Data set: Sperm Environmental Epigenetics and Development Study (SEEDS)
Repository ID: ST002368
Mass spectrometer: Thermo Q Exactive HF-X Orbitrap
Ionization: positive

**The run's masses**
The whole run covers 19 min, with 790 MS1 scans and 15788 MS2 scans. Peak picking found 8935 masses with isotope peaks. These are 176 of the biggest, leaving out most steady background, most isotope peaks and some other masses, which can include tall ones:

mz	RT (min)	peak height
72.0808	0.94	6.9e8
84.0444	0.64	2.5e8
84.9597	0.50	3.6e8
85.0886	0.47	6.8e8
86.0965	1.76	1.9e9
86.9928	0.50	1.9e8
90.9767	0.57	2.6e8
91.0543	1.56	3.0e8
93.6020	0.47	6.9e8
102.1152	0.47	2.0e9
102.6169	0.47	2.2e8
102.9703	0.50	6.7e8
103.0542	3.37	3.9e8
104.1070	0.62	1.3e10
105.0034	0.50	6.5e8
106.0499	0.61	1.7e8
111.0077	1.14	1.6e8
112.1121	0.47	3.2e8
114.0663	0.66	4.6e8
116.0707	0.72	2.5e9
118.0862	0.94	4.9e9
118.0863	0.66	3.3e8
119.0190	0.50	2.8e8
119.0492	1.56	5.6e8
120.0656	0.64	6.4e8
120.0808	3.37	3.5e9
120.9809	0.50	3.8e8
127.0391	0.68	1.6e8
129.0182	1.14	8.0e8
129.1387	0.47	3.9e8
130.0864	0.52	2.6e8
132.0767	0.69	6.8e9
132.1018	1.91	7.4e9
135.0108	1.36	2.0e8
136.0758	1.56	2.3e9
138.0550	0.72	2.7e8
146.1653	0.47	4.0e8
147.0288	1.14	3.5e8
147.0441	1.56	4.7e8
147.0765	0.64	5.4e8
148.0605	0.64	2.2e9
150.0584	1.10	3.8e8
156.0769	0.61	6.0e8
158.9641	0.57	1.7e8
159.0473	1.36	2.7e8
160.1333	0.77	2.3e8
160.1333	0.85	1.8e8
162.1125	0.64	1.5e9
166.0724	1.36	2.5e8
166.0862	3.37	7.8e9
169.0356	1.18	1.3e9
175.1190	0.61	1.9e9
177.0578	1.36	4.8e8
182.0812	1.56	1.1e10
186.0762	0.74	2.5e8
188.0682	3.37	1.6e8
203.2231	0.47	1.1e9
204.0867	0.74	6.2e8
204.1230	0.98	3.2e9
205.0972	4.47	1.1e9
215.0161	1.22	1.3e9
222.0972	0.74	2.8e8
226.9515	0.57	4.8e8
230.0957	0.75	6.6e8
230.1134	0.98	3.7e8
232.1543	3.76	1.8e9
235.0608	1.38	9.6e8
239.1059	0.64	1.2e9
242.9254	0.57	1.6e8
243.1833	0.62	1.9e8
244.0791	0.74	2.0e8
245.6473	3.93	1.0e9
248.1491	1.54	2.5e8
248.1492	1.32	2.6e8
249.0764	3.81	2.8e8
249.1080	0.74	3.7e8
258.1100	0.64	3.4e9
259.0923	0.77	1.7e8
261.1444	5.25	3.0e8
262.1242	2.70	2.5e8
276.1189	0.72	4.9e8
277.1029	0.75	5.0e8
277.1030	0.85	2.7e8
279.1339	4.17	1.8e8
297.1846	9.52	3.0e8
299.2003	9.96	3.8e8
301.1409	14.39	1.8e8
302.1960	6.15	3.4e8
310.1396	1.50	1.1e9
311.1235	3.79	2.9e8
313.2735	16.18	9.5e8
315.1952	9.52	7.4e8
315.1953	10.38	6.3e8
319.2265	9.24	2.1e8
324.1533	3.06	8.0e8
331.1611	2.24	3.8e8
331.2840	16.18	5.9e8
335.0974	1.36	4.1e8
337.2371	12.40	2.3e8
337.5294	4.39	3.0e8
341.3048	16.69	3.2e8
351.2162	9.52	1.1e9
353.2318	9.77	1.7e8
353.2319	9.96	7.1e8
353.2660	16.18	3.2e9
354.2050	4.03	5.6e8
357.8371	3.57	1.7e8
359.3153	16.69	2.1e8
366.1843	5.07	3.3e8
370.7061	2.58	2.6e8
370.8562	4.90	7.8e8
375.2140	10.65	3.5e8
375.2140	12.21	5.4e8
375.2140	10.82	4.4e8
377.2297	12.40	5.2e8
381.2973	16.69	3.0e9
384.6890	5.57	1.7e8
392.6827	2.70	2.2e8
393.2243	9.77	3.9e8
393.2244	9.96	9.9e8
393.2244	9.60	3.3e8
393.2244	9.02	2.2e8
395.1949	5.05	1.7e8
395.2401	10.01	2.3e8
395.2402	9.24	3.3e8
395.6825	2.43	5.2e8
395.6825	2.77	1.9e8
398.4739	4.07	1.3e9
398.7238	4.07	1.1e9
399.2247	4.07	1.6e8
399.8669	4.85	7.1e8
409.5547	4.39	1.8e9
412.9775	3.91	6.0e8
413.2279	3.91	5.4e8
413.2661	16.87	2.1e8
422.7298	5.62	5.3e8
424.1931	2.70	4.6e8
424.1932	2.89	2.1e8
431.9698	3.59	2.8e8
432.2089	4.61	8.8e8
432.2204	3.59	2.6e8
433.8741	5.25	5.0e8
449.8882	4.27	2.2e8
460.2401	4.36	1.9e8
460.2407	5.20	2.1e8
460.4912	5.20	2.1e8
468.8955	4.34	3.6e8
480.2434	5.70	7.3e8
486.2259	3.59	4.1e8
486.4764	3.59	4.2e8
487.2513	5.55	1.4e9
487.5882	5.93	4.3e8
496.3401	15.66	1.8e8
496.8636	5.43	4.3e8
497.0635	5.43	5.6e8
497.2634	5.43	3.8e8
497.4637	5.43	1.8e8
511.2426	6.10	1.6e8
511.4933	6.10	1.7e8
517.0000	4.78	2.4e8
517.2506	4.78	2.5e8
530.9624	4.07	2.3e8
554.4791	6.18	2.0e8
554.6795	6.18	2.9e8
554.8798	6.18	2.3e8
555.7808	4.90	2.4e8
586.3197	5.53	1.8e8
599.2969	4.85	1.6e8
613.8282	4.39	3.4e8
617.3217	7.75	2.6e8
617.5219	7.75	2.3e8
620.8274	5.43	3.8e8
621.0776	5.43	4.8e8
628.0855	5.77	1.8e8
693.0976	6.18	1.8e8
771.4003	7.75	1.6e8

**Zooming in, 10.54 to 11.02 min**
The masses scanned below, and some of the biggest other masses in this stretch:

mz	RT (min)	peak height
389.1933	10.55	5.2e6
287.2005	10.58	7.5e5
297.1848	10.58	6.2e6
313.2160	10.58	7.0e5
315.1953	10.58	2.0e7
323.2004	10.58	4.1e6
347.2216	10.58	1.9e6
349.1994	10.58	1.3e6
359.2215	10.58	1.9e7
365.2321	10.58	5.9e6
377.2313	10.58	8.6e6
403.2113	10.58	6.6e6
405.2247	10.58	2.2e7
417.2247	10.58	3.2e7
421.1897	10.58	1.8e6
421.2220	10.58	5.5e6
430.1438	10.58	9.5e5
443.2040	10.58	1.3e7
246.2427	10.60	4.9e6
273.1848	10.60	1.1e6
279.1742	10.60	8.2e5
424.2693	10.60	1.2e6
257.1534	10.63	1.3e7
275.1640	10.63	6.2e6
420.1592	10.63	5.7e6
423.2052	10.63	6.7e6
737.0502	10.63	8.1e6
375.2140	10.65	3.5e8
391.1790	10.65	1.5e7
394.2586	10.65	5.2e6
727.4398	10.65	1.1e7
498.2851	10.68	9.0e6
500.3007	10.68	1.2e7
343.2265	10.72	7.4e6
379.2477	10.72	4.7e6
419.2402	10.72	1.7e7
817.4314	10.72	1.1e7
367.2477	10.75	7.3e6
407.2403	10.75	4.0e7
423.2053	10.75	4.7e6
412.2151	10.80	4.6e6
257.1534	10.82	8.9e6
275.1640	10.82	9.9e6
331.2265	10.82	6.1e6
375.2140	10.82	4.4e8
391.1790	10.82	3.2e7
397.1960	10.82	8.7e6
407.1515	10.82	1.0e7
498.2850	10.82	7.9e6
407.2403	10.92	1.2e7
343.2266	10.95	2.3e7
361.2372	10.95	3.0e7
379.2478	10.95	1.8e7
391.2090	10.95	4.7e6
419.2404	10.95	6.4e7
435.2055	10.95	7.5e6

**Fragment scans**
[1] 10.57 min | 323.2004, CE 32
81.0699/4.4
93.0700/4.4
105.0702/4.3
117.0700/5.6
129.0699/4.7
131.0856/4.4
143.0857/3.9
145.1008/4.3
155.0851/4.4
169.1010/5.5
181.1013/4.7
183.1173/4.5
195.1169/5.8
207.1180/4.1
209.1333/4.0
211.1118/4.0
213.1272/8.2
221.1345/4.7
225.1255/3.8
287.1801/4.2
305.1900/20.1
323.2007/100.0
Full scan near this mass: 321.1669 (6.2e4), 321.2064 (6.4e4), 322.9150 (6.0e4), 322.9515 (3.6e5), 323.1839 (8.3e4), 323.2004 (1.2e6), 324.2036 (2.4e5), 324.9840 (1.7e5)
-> Ion formula C22H27O2+; adduct and structure open.
Peak formulas, by exact mass: 323.2007 = C22H27O2+ (precursor); 305.1900 = C22H25O+ (loss of H2O); 287.1801 = C22H23+ (loss of 2 H2O); 213.1272 = C15H17O+ (loss of C7H10O); 211.1118 = C15H15O+ (loss of C7H12O); 209.1333 = C16H17+ (loss of C6H10O2); 195.1169 = C15H15+ (loss of C7H12O2); 183.1173 = C14H15+ (loss of C8H12O2); 181.1013 = C14H13+ (loss of C8H14O2); 169.1010 = C13H13+ (loss of C9H14O2); 155.0851 = C12H11+ (loss of C10H16O2); 145.1008 = C11H13+ (loss of C11H14O2); 143.0857 = C11H11+ (loss of C11H16O2); 131.0856 = C10H11+ (loss of C12H16O2); 129.0699 = C10H9+ (loss of C12H18O2); 117.0700 = C9H9+; 105.0702 = C8H9+; 93.0700 = C7H9+; 81.0699 = C6H9+

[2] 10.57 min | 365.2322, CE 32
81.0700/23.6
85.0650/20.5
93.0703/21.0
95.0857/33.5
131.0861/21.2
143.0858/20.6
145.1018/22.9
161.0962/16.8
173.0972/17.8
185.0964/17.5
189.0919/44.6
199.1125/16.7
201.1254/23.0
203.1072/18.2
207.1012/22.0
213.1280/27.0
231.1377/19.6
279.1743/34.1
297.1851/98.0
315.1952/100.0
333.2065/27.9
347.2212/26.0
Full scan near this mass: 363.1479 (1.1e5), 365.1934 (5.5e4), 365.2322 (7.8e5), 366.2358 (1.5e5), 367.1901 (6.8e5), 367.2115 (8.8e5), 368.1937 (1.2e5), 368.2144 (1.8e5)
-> Ion formula C21H33O5+; adduct and structure open.
Peak formulas, by exact mass: 347.2212 = C21H31O4+ (loss of H2O); 333.2065 = C20H29O4+ (loss of CH4O); 315.1952 = C20H27O3+; 297.1851 = C20H25O2+; 279.1743 = C20H23O+; 231.1377 = C15H19O2+ (loss of C6H14O3); 207.1012 = C12H15O3+ (loss of C9H18O2); 203.1072 = C13H15O2+ (loss of C8H18O3); 199.1125 = C14H15O+; 189.0919 = C12H13O2+ (loss of C9H20O3); 185.0964 = C13H13O+; 173.0972 = C12H13O+ (loss of C9H20O4); 161.0962 = C11H13O+; 145.1018 = C11H13+; 143.0858 = C11H11+; 131.0861 = C10H11+; 95.0857 = C7H11+; 93.0703 = C7H9+; 85.0650 = C5H9O+; 81.0700 = C6H9+

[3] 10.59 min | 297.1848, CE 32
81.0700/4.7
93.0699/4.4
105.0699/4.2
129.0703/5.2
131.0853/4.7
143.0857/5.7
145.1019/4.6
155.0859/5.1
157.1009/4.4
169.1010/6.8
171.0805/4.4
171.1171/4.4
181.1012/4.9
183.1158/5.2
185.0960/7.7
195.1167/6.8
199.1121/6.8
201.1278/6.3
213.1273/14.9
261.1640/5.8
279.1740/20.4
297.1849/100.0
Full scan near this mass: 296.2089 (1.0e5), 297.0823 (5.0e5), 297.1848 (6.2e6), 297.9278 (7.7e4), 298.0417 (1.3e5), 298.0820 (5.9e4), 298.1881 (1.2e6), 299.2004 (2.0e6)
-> Elutes with scan 2, whose fragments include this mass, so it may be a piece broken off in the ion source. Without that clue: Ion formula C20H25O2+; adduct and structure open.
Peak formulas, by exact mass: 297.1849 = C20H25O2+ (precursor); 279.1740 = C20H23O+ (loss of H2O); 261.1640 = C20H21+ (loss of 2 H2O); 213.1273 = C15H17O+ (loss of C5H8O); 201.1278 = C14H17O+ (loss of C6H8O); 199.1121 = C14H15O+ (loss of C6H10O); 195.1167 = C15H15+ (loss of C5H10O2); 185.0960 = C13H13O+ (loss of C7H12O); 181.1012 = C14H13+ (loss of C6H12O2); 171.1171 = C13H15+ (loss of C7H10O2); 171.0805 = C12H11O+ (loss of C8H14O); 169.1010 = C13H13+ (loss of C7H12O2); 157.1009 = C12H13+ (loss of C8H12O2); 155.0859 = C12H11+ (loss of C8H14O2); 145.1019 = C11H13+ (loss of C9H12O2); 143.0857 = C11H11+ (loss of C9H14O2); 131.0853 = C10H11+ (loss of C10H14O2); 129.0703 = C10H9+ (loss of C10H16O2); 105.0699 = C8H9+ (loss of C12H16O2); 93.0699 = C7H9+; 81.0700 = C6H9+

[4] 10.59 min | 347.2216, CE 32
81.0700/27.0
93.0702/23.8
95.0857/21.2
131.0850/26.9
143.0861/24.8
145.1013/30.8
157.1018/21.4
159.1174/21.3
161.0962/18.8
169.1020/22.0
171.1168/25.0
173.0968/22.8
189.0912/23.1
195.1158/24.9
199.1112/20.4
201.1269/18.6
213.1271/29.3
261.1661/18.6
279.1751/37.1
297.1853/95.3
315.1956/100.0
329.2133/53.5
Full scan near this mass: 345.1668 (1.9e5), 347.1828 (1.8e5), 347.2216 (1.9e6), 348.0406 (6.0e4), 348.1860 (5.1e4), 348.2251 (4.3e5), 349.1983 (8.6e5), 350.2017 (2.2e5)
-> Elutes with scan 2, which has this ion among its fragments, so it may be a piece broken off in the ion source. From this scan alone: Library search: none. Formula: undetermined. Mass differences fit CH4O to 315.1956. By mass alone: 171.1168 C13H15+, 159.1174 C12H15+, 157.1018 C12H13+, 145.1013 C11H13+, 143.0861 C11H11+, 131.0850 C10H11+, 95.0857 C7H11+, 93.0702 C7H9+, 81.0700 C6H9+.

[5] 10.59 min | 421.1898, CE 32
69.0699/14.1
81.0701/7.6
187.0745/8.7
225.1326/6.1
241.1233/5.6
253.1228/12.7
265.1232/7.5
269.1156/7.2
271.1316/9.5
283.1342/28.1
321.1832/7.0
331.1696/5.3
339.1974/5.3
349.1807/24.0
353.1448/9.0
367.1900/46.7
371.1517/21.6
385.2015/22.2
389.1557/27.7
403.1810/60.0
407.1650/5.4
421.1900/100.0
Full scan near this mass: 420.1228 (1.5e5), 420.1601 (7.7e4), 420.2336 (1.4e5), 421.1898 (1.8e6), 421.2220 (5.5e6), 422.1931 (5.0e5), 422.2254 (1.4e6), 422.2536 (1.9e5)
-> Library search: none. Formula: undetermined. By mass alone: 81.0701 C6H9+, 69.0699 C5H9+. The spectrum may be mixed.

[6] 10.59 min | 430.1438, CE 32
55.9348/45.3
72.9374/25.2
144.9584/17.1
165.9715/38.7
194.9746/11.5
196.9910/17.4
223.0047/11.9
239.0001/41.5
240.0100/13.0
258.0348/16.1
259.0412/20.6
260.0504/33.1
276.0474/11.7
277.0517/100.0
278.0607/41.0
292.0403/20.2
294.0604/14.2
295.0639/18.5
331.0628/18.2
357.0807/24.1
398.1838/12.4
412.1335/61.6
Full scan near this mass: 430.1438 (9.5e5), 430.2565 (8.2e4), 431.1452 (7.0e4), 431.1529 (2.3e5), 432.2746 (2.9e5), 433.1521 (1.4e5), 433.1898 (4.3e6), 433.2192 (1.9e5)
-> Probably not a sample metabolite as such: iron adduct ion, FeC14H34N2O7S+.

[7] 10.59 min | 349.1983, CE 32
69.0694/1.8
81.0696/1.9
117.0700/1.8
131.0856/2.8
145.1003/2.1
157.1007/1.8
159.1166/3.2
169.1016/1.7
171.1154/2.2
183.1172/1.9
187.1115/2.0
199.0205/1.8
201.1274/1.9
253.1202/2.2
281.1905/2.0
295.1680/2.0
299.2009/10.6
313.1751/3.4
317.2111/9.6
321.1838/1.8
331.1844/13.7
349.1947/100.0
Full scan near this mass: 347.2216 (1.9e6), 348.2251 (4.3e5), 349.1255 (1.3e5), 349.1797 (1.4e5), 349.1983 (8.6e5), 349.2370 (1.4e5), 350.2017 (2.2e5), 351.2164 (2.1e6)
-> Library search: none. Formula: undetermined. Mass differences fit 3 H2O to 295.1680. By mass alone: 169.1016 C13H13+, 159.1166 C12H15+, 157.1007 C12H13+, 131.0856 C10H11+, 117.0700 C9H9+, 81.0696 C6H9+, 69.0694 C5H9+.

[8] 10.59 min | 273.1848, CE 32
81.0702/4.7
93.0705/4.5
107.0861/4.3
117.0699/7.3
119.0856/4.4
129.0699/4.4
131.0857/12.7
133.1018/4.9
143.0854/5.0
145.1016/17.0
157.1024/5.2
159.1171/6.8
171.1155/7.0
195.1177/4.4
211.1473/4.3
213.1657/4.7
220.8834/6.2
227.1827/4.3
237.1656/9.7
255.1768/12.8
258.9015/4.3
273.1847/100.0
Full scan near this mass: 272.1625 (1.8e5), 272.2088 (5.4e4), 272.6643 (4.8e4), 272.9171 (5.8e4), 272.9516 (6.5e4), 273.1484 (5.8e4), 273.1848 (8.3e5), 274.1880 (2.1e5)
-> Ion formula C18H25O2+; adduct and structure open.
Peak formulas, by exact mass: 273.1847 = C18H25O2+ (precursor); 211.1473 = C16H19+ (loss of C2H6O2); 195.1177 = C15H15+; 159.1171 = C12H15+ (loss of C6H10O2); 145.1016 = C11H13+ (loss of C7H12O2); 143.0854 = C11H11+ (loss of C7H14O2); 133.1018 = C10H13+ (loss of C8H12O2); 131.0857 = C10H11+ (loss of C8H14O2); 129.0699 = C10H9+ (loss of C8H16O2); 119.0856 = C9H11+ (loss of C9H14O2); 117.0699 = C9H9+ (loss of C9H16O2); 107.0861 = C8H11+ (loss of C10H14O2); 93.0705 = C7H9+ (loss of C11H16O2); 81.0702 = C6H9+ (loss of C12H16O2)

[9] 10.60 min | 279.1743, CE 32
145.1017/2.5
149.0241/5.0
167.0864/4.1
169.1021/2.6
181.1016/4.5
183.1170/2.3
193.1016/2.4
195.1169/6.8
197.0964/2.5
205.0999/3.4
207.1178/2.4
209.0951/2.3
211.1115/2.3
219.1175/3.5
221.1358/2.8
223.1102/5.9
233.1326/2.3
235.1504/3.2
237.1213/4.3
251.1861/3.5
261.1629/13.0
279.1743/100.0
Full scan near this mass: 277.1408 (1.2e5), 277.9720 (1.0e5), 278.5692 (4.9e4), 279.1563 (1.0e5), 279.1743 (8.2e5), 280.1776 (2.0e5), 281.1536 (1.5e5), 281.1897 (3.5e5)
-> Comes out with scan 2, which has this ion among its fragments, so it may be a piece formed before the scan. Without that clue: Ion formula C20H23O+; adduct and structure open.
Peak formulas, by exact mass: 279.1743 = C20H23O+ (precursor); 233.1326 = C18H17+ (loss of C2H6O); 219.1175 = C17H15+ (loss of C3H8O); 211.1115 = C15H15O+ (loss of C5H8); 207.1178 = C16H15+ (loss of C4H8O); 197.0964 = C14H13O+ (loss of C6H10); 195.1169 = C15H15+ (loss of C5H8O); 193.1016 = C15H13+ (loss of C5H10O); 183.1170 = C14H15+ (loss of C6H8O); 181.1016 = C14H13+ (loss of C6H10O); 169.1021 = C13H13+ (loss of C7H10O); 167.0864 = C13H11+ (loss of C7H12O); 145.1017 = C11H13+ (loss of C9H10O)

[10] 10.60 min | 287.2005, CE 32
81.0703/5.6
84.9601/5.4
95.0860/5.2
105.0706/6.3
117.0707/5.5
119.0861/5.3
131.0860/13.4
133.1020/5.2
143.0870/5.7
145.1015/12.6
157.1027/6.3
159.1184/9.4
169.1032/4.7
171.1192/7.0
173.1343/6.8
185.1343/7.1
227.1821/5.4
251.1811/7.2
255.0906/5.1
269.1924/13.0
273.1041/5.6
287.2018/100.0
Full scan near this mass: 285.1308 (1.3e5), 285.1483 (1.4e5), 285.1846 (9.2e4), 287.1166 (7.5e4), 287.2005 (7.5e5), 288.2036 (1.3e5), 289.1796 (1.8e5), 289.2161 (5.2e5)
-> Ion formula probably C19H27O2+. A better scan would help confirm this.

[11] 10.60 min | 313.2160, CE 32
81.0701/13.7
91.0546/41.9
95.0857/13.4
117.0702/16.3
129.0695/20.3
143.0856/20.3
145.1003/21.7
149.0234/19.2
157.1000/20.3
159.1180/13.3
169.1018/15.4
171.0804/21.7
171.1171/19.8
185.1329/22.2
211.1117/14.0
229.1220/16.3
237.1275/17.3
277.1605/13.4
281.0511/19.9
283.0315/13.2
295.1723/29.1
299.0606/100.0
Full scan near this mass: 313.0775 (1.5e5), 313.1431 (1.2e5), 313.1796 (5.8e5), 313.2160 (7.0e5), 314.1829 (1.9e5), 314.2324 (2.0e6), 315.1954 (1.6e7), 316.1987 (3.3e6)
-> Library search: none. Formula: undetermined. By mass alone: 171.1171 C13H15+, 169.1018 C13H13+, 143.0856 C11H11+, 129.0695 C10H9+, 117.0702 C9H9+, 95.0857 C7H11+, 91.0546 C7H7+, 81.0701 C6H9+. Possible markers: 91.0546 (benzyl or tropylium). The spectrum may be mixed.

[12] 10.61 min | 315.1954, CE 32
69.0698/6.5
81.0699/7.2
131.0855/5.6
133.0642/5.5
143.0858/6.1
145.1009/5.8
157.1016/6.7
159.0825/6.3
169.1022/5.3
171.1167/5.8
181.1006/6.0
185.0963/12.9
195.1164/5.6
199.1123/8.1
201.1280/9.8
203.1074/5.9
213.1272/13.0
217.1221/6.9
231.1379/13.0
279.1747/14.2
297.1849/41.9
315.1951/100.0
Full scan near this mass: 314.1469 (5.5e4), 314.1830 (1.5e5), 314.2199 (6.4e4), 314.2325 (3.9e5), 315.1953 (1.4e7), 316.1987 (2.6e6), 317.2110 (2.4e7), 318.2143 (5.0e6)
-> Ion formula C20H27O3+; adduct and structure open.
Peak formulas, by exact mass: 315.1951 = C20H27O3+ (precursor); 297.1849 = C20H25O2+ (loss of H2O); 279.1747 = C20H23O+ (loss of 2 H2O); 231.1379 = C15H19O2+ (loss of C5H8O); 217.1221 = C14H17O2+ (loss of C6H10O); 213.1272 = C15H17O+ (loss of C5H10O2); 203.1074 = C13H15O2+ (loss of C7H12O); 201.1280 = C14H17O+ (loss of C6H10O2); 199.1123 = C14H15O+ (loss of C6H12O2); 195.1164 = C15H15+ (loss of C5H12O3); 185.0963 = C13H13O+ (loss of C7H14O2); 181.1006 = C14H13+ (loss of C6H14O3); 171.1167 = C13H15+ (loss of C7H12O3); 169.1022 = C13H13+ (loss of C7H14O3); 157.1016 = C12H13+ (loss of C8H14O3); 145.1009 = C11H13+ (loss of C9H14O3); 143.0858 = C11H11+ (loss of C9H16O3); 133.0642 = C9H9O+ (loss of C11H18O2); 131.0855 = C10H11+ (loss of C10H16O3); 81.0699 = C6H9+; 69.0698 = C5H9+

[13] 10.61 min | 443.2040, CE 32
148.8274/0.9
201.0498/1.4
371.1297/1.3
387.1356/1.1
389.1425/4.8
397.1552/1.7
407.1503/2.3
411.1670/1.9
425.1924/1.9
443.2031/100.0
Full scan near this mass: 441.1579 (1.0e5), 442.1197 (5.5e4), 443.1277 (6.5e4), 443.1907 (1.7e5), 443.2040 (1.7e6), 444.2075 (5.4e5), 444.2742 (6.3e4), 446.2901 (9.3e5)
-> Ion formula C23H32NaO7+; adduct and structure open. Another ion of the same compound would help confirm this.

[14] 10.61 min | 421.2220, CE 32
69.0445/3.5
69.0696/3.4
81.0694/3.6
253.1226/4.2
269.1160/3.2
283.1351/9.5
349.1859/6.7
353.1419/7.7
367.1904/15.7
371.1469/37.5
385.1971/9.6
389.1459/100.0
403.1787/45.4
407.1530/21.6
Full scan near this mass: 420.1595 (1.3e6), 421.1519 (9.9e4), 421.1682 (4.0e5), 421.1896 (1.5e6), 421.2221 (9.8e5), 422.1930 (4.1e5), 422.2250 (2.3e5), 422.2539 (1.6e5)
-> Ion formula C23H33O7+; adduct and structure open. A better scan would help confirm this. Much of the strong signal is not assigned to this ion. The spectrum may be mixed.

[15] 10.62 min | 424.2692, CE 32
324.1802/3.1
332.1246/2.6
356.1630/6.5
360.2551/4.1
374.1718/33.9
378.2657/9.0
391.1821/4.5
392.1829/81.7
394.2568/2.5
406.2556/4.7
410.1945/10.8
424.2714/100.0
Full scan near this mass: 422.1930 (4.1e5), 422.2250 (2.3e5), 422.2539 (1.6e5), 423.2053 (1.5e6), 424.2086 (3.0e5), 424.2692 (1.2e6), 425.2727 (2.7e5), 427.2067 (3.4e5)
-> Ion formula C23H38NO6+; adduct and structure open. A better scan would help confirm this. Much of the strong signal is not assigned to this ion.

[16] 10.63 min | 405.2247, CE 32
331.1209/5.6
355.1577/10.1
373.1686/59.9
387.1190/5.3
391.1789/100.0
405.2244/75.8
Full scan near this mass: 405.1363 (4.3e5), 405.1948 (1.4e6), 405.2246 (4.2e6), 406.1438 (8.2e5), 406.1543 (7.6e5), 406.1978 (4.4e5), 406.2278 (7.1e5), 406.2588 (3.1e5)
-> Ion formula probably C21H34NaO6+. A better scan would help confirm this. Much of the strong signal is not assigned to this ion.

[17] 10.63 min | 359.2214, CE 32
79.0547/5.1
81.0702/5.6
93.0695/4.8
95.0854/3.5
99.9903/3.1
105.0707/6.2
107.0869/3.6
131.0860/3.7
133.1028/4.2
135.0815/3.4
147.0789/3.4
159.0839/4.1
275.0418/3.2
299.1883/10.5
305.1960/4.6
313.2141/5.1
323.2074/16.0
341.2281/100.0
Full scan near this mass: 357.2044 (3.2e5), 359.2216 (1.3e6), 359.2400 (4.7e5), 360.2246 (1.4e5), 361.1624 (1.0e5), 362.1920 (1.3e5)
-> Ion formula C22H31O4+; adduct and structure open. A better scan would help confirm this.

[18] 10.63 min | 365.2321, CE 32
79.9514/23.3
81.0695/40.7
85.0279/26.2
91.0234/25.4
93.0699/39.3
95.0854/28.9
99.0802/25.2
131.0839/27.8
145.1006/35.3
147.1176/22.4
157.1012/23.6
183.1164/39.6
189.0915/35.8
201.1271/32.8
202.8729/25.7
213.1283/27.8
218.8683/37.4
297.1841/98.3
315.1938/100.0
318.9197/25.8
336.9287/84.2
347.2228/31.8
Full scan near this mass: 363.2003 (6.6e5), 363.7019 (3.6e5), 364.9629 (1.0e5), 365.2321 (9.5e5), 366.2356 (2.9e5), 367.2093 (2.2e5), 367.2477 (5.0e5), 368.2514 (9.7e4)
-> Ion formula C21H33O5+; adduct and structure open.
Candidates for C21H32O5 [M+H]+, with the chance of each: C=C1C2CCC3C(C4CC5C(C)(C)CCC(O)C53C(OC)O4)(C1O)C2O 0.13; COC(=O)CC1C(=O)CCC2(C)C1CCC13CC(CCC12)C(O)(CO)C3 0.07; Florxenilide C, COC12CCC(O)C(C)(CCC3C(=CC=CC(C)(C)O)COC(=O)C31)C2 0.06; COC1C=C(CCC2(C)C(C)C(O)C(O)C3(C)C(C)=CCCC23)C(=O)O1 0.05; other 0.69
Peak formulas, by exact mass: 347.2228 = C21H31O4+ (loss of H2O); 297.1841 = C20H25O2+; 201.1271 = C14H17O+ (loss of C7H16O4); 189.0915 = C12H13O2+ (loss of C9H20O3); 183.1164 = C14H15+; 157.1012 = C12H13+; 147.1176 = C11H15+; 145.1006 = C11H13+; 99.0802 = C6H11O+; 95.0854 = C7H11+; 93.0699 = C7H9+; 85.0279 = C4H5O2+; 81.0695 = C6H9+

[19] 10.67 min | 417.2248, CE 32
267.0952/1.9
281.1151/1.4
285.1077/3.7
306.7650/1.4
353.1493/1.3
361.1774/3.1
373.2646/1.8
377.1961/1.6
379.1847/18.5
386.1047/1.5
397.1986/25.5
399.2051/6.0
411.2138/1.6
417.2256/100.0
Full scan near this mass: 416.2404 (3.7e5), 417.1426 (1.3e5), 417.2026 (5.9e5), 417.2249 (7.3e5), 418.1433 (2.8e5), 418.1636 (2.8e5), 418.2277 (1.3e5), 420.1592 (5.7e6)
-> C22H34NaO6+; most likely C22H34O6 as [M+Na]+. No structure assigned.

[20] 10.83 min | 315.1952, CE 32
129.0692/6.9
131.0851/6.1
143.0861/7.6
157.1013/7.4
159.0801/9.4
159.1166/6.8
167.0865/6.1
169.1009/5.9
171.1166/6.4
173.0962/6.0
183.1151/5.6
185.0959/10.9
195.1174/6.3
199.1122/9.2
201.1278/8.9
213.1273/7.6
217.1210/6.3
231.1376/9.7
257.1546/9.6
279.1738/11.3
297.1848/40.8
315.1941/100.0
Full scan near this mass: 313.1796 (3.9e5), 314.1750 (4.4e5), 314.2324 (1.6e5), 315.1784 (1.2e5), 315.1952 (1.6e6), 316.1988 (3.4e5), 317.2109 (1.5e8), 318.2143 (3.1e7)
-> Ion formula C20H27O3+; adduct and structure open.
Peak formulas, by exact mass: 315.1941 = C20H27O3+ (precursor); 297.1848 = C20H25O2+ (loss of H2O); 279.1738 = C20H23O+ (loss of 2 H2O); 257.1546 = C17H21O2+ (loss of C3H6O); 231.1376 = C15H19O2+ (loss of C5H8O); 213.1273 = C15H17O+ (loss of C5H10O2); 201.1278 = C14H17O+ (loss of C6H10O2); 199.1122 = C14H15O+ (loss of C6H12O2); 195.1174 = C15H15+ (loss of C5H12O3); 185.0959 = C13H13O+ (loss of C7H14O2); 173.0962 = C12H13O+ (loss of C8H14O2); 171.1166 = C13H15+ (loss of C7H12O3); 169.1009 = C13H13+ (loss of C7H14O3); 167.0865 = C13H11+ (loss of C7H16O3); 159.1166 = C12H15+ (loss of C8H12O3); 159.0801 = C11H11O+ (loss of C9H16O2); 157.1013 = C12H13+ (loss of C8H14O3); 143.0861 = C11H11+ (loss of C9H16O3); 131.0851 = C10H11+ (loss of C10H16O3); 129.0692 = C10H9+ (loss of C10H18O3)

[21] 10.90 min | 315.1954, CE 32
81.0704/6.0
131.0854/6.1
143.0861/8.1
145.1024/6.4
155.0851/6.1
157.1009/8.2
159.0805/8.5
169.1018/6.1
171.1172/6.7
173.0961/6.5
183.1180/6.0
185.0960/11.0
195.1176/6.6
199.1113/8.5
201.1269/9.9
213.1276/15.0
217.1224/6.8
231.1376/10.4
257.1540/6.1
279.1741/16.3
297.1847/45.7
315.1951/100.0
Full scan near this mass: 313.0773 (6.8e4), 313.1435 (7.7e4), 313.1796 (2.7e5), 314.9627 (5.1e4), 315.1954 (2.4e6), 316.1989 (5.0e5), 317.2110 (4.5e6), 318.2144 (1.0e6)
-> Ion formula C20H27O3+; adduct and structure open.
Peak formulas, by exact mass: 315.1951 = C20H27O3+ (precursor); 297.1847 = C20H25O2+ (loss of H2O); 279.1741 = C20H23O+ (loss of 2 H2O); 257.1540 = C17H21O2+ (loss of C3H6O); 231.1376 = C15H19O2+ (loss of C5H8O); 217.1224 = C14H17O2+ (loss of C6H10O); 213.1276 = C15H17O+ (loss of C5H10O2); 201.1269 = C14H17O+ (loss of C6H10O2); 199.1113 = C14H15O+ (loss of C6H12O2); 195.1176 = C15H15+ (loss of C5H12O3); 185.0960 = C13H13O+ (loss of C7H14O2); 173.0961 = C12H13O+ (loss of C8H14O2); 171.1172 = C13H15+ (loss of C7H12O3); 169.1018 = C13H13+ (loss of C7H14O3); 159.0805 = C11H11O+ (loss of C9H16O2); 157.1009 = C12H13+ (loss of C8H14O3); 155.0851 = C12H11+ (loss of C8H16O3); 143.0861 = C11H11+ (loss of C9H16O3); 131.0854 = C10H11+ (loss of C10H16O3); 81.0704 = C6H9+

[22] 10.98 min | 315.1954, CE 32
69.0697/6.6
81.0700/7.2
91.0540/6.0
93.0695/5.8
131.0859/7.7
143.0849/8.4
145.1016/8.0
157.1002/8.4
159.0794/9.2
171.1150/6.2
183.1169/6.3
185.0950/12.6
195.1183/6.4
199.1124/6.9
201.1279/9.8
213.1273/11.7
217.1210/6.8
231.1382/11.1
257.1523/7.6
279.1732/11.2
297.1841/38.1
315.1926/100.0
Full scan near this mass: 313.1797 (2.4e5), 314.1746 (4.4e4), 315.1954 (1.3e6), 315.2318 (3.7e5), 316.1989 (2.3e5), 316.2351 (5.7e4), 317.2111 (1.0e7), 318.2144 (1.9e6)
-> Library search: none. Formula: undetermined. Mass differences fit H2O to 297.1841. By mass alone: 145.1016 C11H13+, 131.0859 C10H11+, 93.0695 C7H9+, 91.0540 C7H7+, 81.0700 C6H9+, 69.0697 C5H9+. Possible markers: 91.0540 (benzyl or tropylium).

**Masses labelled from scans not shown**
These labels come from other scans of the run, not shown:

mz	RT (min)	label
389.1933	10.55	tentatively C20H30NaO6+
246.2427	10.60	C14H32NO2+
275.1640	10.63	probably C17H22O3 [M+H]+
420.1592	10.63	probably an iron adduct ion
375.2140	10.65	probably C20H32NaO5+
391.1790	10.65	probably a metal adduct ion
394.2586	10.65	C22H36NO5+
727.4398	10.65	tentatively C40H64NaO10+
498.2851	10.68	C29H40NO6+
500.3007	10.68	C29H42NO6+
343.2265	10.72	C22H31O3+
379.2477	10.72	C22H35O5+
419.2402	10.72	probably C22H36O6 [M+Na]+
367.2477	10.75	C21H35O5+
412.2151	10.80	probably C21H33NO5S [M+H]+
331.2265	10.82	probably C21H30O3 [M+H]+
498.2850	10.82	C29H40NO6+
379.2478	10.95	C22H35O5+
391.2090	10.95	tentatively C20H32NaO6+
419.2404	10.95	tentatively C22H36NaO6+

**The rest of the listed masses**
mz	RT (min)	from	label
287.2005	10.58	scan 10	tentatively C19H27O2+
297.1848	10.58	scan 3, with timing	probably [M+H-H2O]+ of the molecule that gives 315.1953 (C20H26O3)
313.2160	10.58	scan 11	unknown
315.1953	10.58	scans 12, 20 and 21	C20H27O3+, which with 297.1848 and 279.1742 fits [M+H]+ of C20H26O3
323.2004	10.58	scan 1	C22H27O2+
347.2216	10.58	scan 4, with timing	probably an in-source fragment of the molecule that gives 365.2321 (C21H33O5+)
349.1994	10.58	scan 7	unknown
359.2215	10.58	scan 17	probably C22H31O4+
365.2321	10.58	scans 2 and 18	C21H33O5+
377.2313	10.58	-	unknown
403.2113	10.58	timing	probably [M+H-H2O]+ of the molecule that gives 421.2220 (C23H32O7)
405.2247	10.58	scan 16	tentatively C21H34NaO6+ (the spectrum may be mixed)
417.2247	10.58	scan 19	probably C22H34O6 [M+Na]+
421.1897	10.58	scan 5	unknown
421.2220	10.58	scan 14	probably C23H33O7+ (the spectrum may be mixed), which with 443.2040 and 403.2113 fits [M+H]+ of C23H32O7
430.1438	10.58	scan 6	probably an iron adduct ion
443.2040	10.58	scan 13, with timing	probably [M+Na]+ of the molecule that gives 421.2220 (C23H32O7)
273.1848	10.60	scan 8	C18H25O2+
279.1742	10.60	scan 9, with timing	probably [M+H-2H2O]+ of the molecule that gives 315.1953 (C20H26O3)
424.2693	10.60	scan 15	probably C23H38NO6+ (the spectrum may be mixed)
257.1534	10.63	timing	probably [M+H-H2O]+ of the molecule that gives 275.1640 (C17H22O3)
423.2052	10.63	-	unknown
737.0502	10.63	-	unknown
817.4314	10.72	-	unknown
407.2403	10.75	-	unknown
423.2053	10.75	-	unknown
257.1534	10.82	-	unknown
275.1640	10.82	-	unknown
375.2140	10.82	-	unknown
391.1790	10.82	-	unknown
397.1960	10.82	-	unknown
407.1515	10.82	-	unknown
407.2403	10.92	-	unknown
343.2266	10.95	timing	probably [M+H-2H2O]+ of the molecule that gives 379.2478 (C22H34O5)
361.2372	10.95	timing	probably [M+H-H2O]+ of the molecule that gives 379.2478 (C22H34O5)
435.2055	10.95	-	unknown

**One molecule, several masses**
- At 10.58 min, 3 masses probably come from one molecule, C20H26O3: 315.1953 [M+H]+, 297.1848 [M+H-H2O]+ and 279.1742 [M+H-2H2O]+.
- At 10.58 min, 3 masses probably come from one molecule, C23H32O7: 421.2220 [M+H]+, 443.2040 [M+Na]+ and 403.2113 [M+H-H2O]+.
- At 10.63 min, 2 masses probably come from one molecule, C17H22O3: 275.1640 [M+H]+ and 257.1534 [M+H-H2O]+.
- At 10.95 min, 3 masses probably come from one molecule, C22H34O5: 379.2478 [M+H]+, 361.2372 [M+H-H2O]+ and 343.2266 [M+H-2H2O]+.